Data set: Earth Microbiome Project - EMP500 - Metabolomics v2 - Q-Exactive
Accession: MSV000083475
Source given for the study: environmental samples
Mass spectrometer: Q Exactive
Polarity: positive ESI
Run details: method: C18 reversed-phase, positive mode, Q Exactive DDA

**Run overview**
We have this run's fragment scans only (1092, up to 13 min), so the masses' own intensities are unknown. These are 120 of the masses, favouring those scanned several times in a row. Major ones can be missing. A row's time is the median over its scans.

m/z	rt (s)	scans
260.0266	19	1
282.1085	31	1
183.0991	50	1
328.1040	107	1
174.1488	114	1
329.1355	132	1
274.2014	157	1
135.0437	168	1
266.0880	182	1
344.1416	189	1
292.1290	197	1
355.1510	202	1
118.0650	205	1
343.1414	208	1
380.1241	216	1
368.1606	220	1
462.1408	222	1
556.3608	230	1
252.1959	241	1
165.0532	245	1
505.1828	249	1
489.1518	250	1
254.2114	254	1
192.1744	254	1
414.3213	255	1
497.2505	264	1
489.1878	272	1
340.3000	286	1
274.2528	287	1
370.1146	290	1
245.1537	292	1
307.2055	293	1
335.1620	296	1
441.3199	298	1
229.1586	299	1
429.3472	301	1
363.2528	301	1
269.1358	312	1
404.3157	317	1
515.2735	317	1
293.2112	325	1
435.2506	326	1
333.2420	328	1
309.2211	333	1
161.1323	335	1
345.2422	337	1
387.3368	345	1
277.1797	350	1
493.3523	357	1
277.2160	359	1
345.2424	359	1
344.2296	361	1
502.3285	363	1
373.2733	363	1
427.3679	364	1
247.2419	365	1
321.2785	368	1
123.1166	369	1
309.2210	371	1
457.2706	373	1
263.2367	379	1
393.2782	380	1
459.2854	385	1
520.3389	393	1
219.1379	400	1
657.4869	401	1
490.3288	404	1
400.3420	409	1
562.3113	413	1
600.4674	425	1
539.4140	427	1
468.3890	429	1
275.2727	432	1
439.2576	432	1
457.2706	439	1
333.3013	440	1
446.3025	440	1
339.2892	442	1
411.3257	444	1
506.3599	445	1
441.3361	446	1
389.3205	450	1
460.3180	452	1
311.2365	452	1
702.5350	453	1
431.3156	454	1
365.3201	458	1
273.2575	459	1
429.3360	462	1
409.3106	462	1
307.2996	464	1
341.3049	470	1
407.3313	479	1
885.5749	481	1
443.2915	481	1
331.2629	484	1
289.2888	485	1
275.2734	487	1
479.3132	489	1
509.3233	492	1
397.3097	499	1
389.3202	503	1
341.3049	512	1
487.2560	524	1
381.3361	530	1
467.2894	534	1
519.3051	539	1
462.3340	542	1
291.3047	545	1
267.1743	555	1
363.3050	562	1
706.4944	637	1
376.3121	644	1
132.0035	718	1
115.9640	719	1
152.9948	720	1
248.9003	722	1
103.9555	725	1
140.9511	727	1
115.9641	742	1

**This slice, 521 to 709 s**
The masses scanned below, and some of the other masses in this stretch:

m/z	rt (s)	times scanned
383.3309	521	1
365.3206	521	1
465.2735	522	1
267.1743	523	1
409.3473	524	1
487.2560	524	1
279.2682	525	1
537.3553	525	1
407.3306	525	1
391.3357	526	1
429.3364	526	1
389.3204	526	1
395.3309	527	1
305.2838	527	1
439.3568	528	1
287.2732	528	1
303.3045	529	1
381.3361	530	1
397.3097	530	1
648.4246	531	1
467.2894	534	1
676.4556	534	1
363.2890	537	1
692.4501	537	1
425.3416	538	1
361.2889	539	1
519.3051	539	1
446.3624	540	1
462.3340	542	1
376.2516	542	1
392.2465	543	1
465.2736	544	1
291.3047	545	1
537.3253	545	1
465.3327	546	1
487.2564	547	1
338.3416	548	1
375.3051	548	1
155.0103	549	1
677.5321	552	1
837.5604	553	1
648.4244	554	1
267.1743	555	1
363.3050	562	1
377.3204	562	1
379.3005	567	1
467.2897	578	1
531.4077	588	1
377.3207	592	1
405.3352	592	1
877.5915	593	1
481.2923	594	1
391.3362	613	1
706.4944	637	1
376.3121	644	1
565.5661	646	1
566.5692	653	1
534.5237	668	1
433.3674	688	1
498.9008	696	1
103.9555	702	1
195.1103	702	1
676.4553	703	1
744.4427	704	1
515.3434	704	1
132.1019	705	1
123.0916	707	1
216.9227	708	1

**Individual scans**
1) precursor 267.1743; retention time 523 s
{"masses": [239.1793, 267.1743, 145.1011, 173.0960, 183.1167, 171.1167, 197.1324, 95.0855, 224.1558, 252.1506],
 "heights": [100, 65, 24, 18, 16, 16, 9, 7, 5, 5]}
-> Composition C19H23O+; not identified further.
Annotated peaks:
- 95.0855 = C7H11+
- 145.1011 = C11H13+
- 171.1167 = C13H15+
- 173.0960 = C12H13O+
- 183.1167 = C14H15+
- 197.1324 = C15H17+
- 239.1793 = C18H23+
- 267.1743 = C19H23O+ precursor

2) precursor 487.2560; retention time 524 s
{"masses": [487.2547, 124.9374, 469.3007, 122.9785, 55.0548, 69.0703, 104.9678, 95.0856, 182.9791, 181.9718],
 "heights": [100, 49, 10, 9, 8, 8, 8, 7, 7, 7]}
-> Small ions: 95.0856 C7H11+, 69.0703 C5H9+.

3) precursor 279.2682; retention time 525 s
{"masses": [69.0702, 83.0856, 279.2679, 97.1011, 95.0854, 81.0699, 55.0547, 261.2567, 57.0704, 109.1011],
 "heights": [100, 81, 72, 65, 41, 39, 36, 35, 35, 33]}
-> Composition C19H35O+; not identified further.
Annotated peaks:
- 55.0547 = C4H7+
- 57.0704 = C4H9+
- 69.0702 = C5H9+
- 81.0699 = C6H9+
- 83.0856 = C6H11+
- 95.0854 = C7H11+
- 97.1011 = C7H13+
- 109.1011 = C8H13+
- 261.2567 = C19H33+
- 279.2679 = C19H35O+ precursor

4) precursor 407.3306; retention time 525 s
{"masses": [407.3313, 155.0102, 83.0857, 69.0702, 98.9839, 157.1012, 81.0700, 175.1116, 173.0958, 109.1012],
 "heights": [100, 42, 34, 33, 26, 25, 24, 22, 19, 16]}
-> Best ion formula, uncertain: C29H43O+. This ion alone may not settle the call.
Annotated peaks:
- 69.0702 = C5H9+
- 81.0700 = C6H9+
- 83.0857 = C6H11+
- 109.1012 = C8H13+
- 157.1012 = C12H13+
- 173.0958 = C12H13O+
- 175.1116 = C12H15O+
- 407.3313 = C29H43O+ precursor

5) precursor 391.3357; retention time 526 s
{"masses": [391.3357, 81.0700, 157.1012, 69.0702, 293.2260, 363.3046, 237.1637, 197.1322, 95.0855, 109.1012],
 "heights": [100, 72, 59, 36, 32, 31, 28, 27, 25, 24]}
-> Composition C29H43+; not identified further. Likely class: Steroids and steroid derivatives.
Annotated peaks:
- 69.0702 = C5H9+
- 81.0700 = C6H9+
- 95.0855 = C7H11+
- 109.1012 = C8H13+
- 157.1012 = C12H13+
- 197.1322 = C15H17+
- 237.1637 = C18H21+
- 293.2260 = C22H29+
- 363.3046 = C27H39+
- 391.3357 = C29H43+ precursor

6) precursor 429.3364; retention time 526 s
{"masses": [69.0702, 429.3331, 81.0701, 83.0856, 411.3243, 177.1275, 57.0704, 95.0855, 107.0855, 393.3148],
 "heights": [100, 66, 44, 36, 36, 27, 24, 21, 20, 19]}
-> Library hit: Ergosterol peroxide; C28H44O3; [M+H]+; CC(C)C(C)C=CC(C)C1CCC2C1(C)CCC1C23C=CC2(CC(O)CCC12C)OO3.
Annotated peaks:
- 57.0704 = C4H9+
- 69.0702 = C5H9+
- 81.0701 = C6H9+
- 83.0856 = C6H11+
- 95.0855 = C7H11+
- 107.0855 = C8H11+
- 393.3148 = C28H41O+
- 411.3243 = C28H43O2+
- 429.3331 = C28H45O3+ precursor

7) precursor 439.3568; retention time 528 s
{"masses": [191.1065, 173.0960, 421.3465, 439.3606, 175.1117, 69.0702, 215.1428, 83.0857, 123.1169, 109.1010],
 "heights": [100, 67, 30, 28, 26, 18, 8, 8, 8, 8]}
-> Composition C30H47O2+; not identified further. Likely class: Steroids and steroid derivatives.
Candidates for C30H46O2 [M+H]+, with the chance of each:
- CC(C)CCCC(C)C1CCC2(C)C3=C(C=CC12C)C1(C)CCC(O)C(C)(C)C1=CC3=O 5%
- CC(CCCC(C)C1CCC2C3=C(CCC21C)C1(C)CCC(O)CC1=CC3=O)C1CC1C (in silico) 5%
- something else 90%
Annotated peaks:
- 69.0702 = C5H9+
- 83.0857 = C6H11+
- 109.1010 = C8H13+
- 123.1169 = C9H15+
- 173.0960 = C12H13O+
- 175.1117 = C12H15O+
- 191.1065 = C12H15O2+
- 215.1428 = C15H19O+
- 421.3465 = C30H45O+
- 439.3606 = C30H47O2+ precursor

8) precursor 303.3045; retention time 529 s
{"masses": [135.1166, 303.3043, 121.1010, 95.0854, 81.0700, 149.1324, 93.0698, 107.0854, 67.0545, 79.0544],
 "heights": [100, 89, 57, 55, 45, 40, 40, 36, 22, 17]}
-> Composition C22H39+; not identified further.
Annotated peaks:
- 67.0545 = C5H7+
- 79.0544 = C6H7+
- 81.0700 = C6H9+
- 93.0698 = C7H9+
- 95.0854 = C7H11+
- 107.0854 = C8H11+
- 135.1166 = C10H15+
- 149.1324 = C11H17+
- 303.3043 = C22H39+ precursor

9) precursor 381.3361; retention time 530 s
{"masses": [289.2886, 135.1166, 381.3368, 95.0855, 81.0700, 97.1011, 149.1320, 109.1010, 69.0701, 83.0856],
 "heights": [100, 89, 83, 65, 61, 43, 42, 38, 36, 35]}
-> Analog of FA 22:1; mass difference +42.0106, +C2H2O. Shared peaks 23, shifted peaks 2. Formula C24H44O3, [M+H]+. The formula is firmer than the structure.
Annotated peaks:
- 69.0701 = C5H9+
- 81.0700 = C6H9+
- 83.0856 = C6H11+
- 95.0855 = C7H11+
- 97.1011 = C7H13+
- 109.1010 = C8H13+
- 135.1166 = C10H15+
- 149.1320 = C11H17+
- 381.3368 = C24H45O3+ precursor

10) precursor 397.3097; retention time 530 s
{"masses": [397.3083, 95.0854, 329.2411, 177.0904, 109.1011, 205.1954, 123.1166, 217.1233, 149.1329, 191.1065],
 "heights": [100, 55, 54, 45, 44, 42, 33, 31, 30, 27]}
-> Composition C27H41O2+; not identified further.
Annotated peaks:
- 95.0854 = C7H11+
- 109.1011 = C8H13+
- 123.1166 = C9H15+
- 149.1329 = C11H17+
- 177.0904 = C11H13O2+
- 191.1065 = C12H15O2+
- 205.1954 = C15H25+
- 397.3083 = C27H41O2+ precursor

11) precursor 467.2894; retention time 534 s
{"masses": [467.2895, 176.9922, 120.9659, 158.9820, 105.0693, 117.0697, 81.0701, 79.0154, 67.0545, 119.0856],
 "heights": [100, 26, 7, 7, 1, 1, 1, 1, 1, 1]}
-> Candidate ion formulas, none certain: C24H45NaO5P+ 0.15.

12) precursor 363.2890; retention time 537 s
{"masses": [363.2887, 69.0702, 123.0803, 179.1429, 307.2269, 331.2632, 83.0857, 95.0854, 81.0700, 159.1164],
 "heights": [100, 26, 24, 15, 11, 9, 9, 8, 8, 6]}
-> Composition C23H39O3+; not identified further.
Annotated peaks:
- 69.0702 = C5H9+
- 81.0700 = C6H9+
- 83.0857 = C6H11+
- 95.0854 = C7H11+
- 123.0803 = C8H11O+
- 159.1164 = C12H15+
- 179.1429 = C12H19O+
- 307.2269 = C19H31O3+
- 331.2632 = C22H35O2+
- 363.2887 = C23H39O3+ precursor

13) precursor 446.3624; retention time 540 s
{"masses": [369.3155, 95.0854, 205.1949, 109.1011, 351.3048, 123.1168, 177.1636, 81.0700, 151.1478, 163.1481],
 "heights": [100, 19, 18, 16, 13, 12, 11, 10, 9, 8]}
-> C28H48NO3+; most likely C28H44O3 as [M+NH4]+. No structure assigned.
Candidates for C28H44O3 [M+NH4]+, with the chance of each:
- CCC1(C)CCCC2(C)C1CCC1(C)C3CC=C(C(C)=O)CC3(C)C(OC(C)=O)CC21 19%
- something else 81%
Annotated peaks:
- 81.0700 = C6H9+
- 95.0854 = C7H11+
- 109.1011 = C8H13+
- 123.1168 = C9H15+
- 151.1478 = C11H19+
- 163.1481 = C12H19+
- 177.1636 = C13H21+
- 205.1949 = C15H25+
- 351.3048 = C26H39+
- 369.3155 = C26H41O+

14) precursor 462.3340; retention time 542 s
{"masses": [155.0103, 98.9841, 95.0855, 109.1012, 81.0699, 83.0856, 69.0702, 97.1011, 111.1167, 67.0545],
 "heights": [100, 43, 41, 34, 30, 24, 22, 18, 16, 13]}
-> Small ions: 111.1167 C8H15+, 109.1012 C8H13+, 97.1011 C7H13+, 95.0855 C7H11+, 83.0856 C6H11+, 81.0699 C6H9+, 69.0702 C5H9+, 67.0545 C5H7+. Candidate ion formulas, none certain: C24H49NO5P+ 0.30.

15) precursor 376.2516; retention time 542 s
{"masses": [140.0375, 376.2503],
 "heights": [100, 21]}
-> Tentatively 2-[[(Z)-hexadec-9-enoyl]-methylamino]ethanesulfonic acid, CCCCCCC=CCCCCCCCC(=O)N(C)CCS(=O)(=O)O or a related isomer (C19H37NO4S, [M+H]+).
Candidates for C19H37NO4S [M+H]+, with the chance of each:
- 2-[[(Z)-hexadec-9-enoyl]-methylamino]ethanesulfonic acid, CCCCCCC=CCCCCCCCC(=O)N(C)CCS(=O)(=O)O 45%
- something else 55%
Annotated peaks:
- 140.0375 = C3H10NO3S+
- 376.2503 = C19H38NO4S+ precursor

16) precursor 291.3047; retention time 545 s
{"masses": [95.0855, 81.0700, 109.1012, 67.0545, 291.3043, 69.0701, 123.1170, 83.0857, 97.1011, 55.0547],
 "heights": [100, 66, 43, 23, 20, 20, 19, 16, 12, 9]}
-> Composition C21H39+; not identified further.
Annotated peaks:
- 55.0547 = C4H7+
- 67.0545 = C5H7+
- 69.0701 = C5H9+
- 81.0700 = C6H9+
- 83.0857 = C6H11+
- 95.0855 = C7H11+
- 97.1011 = C7H13+
- 109.1012 = C8H13+
- 123.1170 = C9H15+
- 291.3043 = C21H39+ precursor

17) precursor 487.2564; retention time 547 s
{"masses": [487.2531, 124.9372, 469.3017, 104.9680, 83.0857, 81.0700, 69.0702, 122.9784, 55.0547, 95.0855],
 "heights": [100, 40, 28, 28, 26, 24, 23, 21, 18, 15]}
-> Small ions: 95.0855 C7H11+, 83.0857 C6H11+, 81.0700 C6H9+, 69.0702 C5H9+.

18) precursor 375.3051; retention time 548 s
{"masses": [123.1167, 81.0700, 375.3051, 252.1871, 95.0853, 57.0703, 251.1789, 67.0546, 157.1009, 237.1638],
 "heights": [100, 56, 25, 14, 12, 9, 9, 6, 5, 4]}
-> Best ion formula, uncertain: C28H39+.
Annotated peaks:
- 57.0703 = C4H9+
- 67.0546 = C5H7+
- 81.0700 = C6H9+
- 95.0853 = C7H11+
- 123.1167 = C9H15+
- 157.1009 = C12H13+
- 237.1638 = C18H21+
- 251.1789 = C19H23+
- 252.1871 = C19H24+•
- 375.3051 = C28H39+ precursor

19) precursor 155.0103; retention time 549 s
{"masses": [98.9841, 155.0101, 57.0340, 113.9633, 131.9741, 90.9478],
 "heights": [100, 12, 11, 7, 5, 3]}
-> Composition C3H8O5P+; not identified further.
Annotated peaks:
- 57.0340 = C3H5O+
- 98.9841 = H4O4P+
- 155.0101 = C3H8O5P+ precursor

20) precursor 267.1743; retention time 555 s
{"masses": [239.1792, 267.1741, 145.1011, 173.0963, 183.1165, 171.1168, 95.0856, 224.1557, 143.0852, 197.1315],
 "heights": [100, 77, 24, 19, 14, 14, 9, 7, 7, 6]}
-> Composition C19H23O+; not identified further.
Annotated peaks:
- 95.0856 = C7H11+
- 143.0852 = C11H11+
- 145.1011 = C11H13+
- 171.1168 = C13H15+
- 173.0963 = C12H13O+
- 183.1165 = C14H15+
- 197.1315 = C15H17+
- 239.1792 = C18H23+
- 267.1741 = C19H23O+ precursor

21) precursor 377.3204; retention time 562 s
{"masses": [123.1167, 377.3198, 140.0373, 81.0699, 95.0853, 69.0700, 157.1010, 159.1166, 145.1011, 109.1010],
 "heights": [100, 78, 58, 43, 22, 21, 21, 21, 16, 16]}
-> Composition C28H41+; not identified further. This scan alone may not settle the call.
Annotated peaks:
- 69.0700 = C5H9+
- 81.0699 = C6H9+
- 95.0853 = C7H11+
- 109.1010 = C8H13+
- 123.1167 = C9H15+
- 145.1011 = C11H13+
- 157.1010 = C12H13+
- 159.1166 = C12H15+
- 377.3198 = C28H41+ precursor

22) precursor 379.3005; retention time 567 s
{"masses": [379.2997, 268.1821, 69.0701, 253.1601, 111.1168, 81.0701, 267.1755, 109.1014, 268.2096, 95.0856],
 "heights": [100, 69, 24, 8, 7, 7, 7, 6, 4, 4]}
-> Small ions: 111.1168 C8H15+, 109.1014 C8H13+, 95.0856 C7H11+, 81.0701 C6H9+, 69.0701 C5H9+.

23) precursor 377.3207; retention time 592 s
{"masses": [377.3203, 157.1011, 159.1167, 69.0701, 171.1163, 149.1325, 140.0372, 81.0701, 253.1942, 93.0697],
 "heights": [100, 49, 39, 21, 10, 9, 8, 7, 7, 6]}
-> Composition C28H41+; not identified further.
Candidates for C28H44O2 [M+H-2H2O]+, with the chance of each:
- CC1=C(C=CC2=CCCC3(C)C2CCC3C(C)C=CC(C)C(C)C)CC(O)CC1O 6%
- CC(C)C(C)C=CC(C)C1CCC2C3=C(CCC21C)C1(C)CCC(O)CC1(O)C=C3 (in silico) 5%
- something else 89%
Annotated peaks:
- 69.0701 = C5H9+
- 81.0701 = C6H9+
- 93.0697 = C7H9+
- 149.1325 = C11H17+
- 157.1011 = C12H13+
- 159.1167 = C12H15+
- 171.1163 = C13H15+
- 253.1942 = C19H25+
- 377.3203 = C28H41+ precursor

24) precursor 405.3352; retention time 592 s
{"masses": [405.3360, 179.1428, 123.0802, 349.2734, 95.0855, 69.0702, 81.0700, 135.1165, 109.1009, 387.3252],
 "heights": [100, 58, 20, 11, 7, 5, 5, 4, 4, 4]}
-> Composition C26H45O3+; not identified further.
Annotated peaks:
- 69.0702 = C5H9+
- 81.0700 = C6H9+
- 95.0855 = C7H11+
- 109.1009 = C8H13+
- 123.0802 = C8H11O+
- 135.1165 = C10H15+
- 179.1428 = C12H19O+
- 349.2734 = C22H37O3+
- 387.3252 = C26H43O2+
- 405.3360 = C26H45O3+ precursor

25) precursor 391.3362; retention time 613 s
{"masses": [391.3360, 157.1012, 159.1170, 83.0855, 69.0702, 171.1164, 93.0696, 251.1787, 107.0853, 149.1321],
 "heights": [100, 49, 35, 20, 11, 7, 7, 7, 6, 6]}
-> Candidate ion formulas, none certain: C29H43+ 0.79. Assuming C29H43+: peaks explained: 251.1787 C19H23+, 171.1164 C13H15+, 159.1170 C12H15+, 157.1012 C12H13+, 149.1321 C11H17+, 107.0853 C8H11+, 93.0696 C7H9+, 83.0855 C6H11+, 69.0702 C5H9+.

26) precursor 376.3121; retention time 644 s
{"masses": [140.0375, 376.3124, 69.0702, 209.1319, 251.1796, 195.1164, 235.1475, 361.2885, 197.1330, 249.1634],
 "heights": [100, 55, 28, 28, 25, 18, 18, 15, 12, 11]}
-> Small ions: 69.0702 C5H9+.

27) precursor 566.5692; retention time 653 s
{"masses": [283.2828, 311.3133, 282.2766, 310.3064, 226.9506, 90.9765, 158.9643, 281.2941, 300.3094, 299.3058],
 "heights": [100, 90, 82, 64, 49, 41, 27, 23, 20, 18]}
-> Composition C36H73N2O2+; not identified further. The selected precursor is its M+1 isotope peak.

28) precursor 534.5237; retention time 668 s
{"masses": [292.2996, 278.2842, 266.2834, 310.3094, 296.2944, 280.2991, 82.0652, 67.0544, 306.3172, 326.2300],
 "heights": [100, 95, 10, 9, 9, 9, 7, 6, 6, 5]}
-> Probably Cer 35:1;O2, C35H69NO3, as [M+H-H2O]+.
Annotated peaks:
- 67.0544 = C5H7+
- 82.0652 = C5H8N+
- 266.2834 = C18H36N+
- 278.2842 = C19H36N+
- 280.2991 = C19H38N+
- 292.2996 = C20H38N+
- 296.2944 = C19H38NO+
- 310.3094 = C20H40NO+

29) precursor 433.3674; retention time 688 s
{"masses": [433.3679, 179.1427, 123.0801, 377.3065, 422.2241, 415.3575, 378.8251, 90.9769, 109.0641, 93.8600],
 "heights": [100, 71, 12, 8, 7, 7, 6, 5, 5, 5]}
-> Best ion formula, uncertain: C28H49O3+.
Annotated peaks:
- 109.0641 = C7H9O+
- 123.0801 = C8H11O+
- 179.1427 = C12H19O+
- 415.3575 = C28H47O2+
- 433.3679 = C28H49O3+ precursor

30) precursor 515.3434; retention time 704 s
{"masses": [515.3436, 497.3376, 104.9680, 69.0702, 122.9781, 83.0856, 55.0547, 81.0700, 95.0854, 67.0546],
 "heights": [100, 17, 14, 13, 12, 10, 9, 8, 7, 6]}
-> Small ions: 95.0854 C7H11+, 83.0856 C6H11+, 81.0700 C6H9+, 69.0702 C5H9+, 67.0546 C5H7+.

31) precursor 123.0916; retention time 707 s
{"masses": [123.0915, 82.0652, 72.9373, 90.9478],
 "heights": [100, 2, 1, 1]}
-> Composition C7H11N2+; not identified further.
Annotated peaks:
- 82.0652 = C5H8N+
- 123.0915 = C7H11N2+ precursor

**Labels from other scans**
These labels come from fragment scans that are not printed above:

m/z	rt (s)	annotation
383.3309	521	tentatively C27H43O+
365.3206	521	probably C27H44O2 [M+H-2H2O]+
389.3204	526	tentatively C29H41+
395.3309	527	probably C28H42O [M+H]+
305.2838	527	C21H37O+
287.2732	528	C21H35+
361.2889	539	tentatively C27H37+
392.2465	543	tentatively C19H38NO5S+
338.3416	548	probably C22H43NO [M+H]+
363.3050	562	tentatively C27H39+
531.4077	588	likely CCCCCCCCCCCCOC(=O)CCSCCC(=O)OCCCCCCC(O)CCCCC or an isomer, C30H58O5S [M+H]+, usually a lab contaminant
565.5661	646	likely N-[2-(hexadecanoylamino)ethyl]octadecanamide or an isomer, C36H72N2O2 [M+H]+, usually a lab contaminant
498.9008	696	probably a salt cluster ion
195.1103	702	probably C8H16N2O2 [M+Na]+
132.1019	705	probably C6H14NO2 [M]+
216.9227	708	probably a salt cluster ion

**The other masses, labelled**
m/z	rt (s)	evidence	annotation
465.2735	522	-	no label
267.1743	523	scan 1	C19H23O+
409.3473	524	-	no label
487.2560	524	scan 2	no label
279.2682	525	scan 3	C19H35O+
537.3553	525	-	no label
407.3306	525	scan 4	tentatively C29H43O+
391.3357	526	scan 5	C29H43+
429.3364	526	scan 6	putatively Ergosterol peroxide, C28H44O3 [M+H]+
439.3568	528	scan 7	C30H47O2+
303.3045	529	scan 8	C22H39+
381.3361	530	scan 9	probably C24H44O3 [M+H]+
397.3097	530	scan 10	C27H41O2+
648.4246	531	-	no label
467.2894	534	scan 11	no label
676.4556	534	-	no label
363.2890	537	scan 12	C23H39O3+
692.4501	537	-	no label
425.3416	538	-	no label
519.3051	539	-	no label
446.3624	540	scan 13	probably C28H44O3 [M+NH4]+
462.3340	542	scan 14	no label
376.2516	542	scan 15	tentatively 2-[[(Z)-hexadec-9-enoyl]-methylamino]ethanesulfonic acid or an isomer, C19H37NO4S [M+H]+, usually a lab contaminant
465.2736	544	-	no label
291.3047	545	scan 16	C21H39+
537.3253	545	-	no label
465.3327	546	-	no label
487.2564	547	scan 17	no label
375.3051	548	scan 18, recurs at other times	tentatively C28H39+ (perhaps background, or a peak's tail)
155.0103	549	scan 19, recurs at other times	C3H8O5P+ (perhaps background, or a peak's tail)
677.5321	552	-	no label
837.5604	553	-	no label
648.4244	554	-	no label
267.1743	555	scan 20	C19H23O+
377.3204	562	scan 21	probably C28H41+
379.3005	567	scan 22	no label
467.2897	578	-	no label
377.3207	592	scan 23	C28H41+
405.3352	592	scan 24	C26H45O3+
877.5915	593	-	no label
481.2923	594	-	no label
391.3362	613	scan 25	no label
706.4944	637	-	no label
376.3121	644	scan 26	no label
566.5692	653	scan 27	perhaps an isotope peak of C36H73N2O2+
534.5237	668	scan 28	likely Cer 35:1;O2, C35H69NO3 [M+H-H2O]+
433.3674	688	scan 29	tentatively C28H49O3+
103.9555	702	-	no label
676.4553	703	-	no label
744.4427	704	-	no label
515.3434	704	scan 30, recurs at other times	no label (perhaps background, or a peak's tail)
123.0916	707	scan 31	C7H11N2+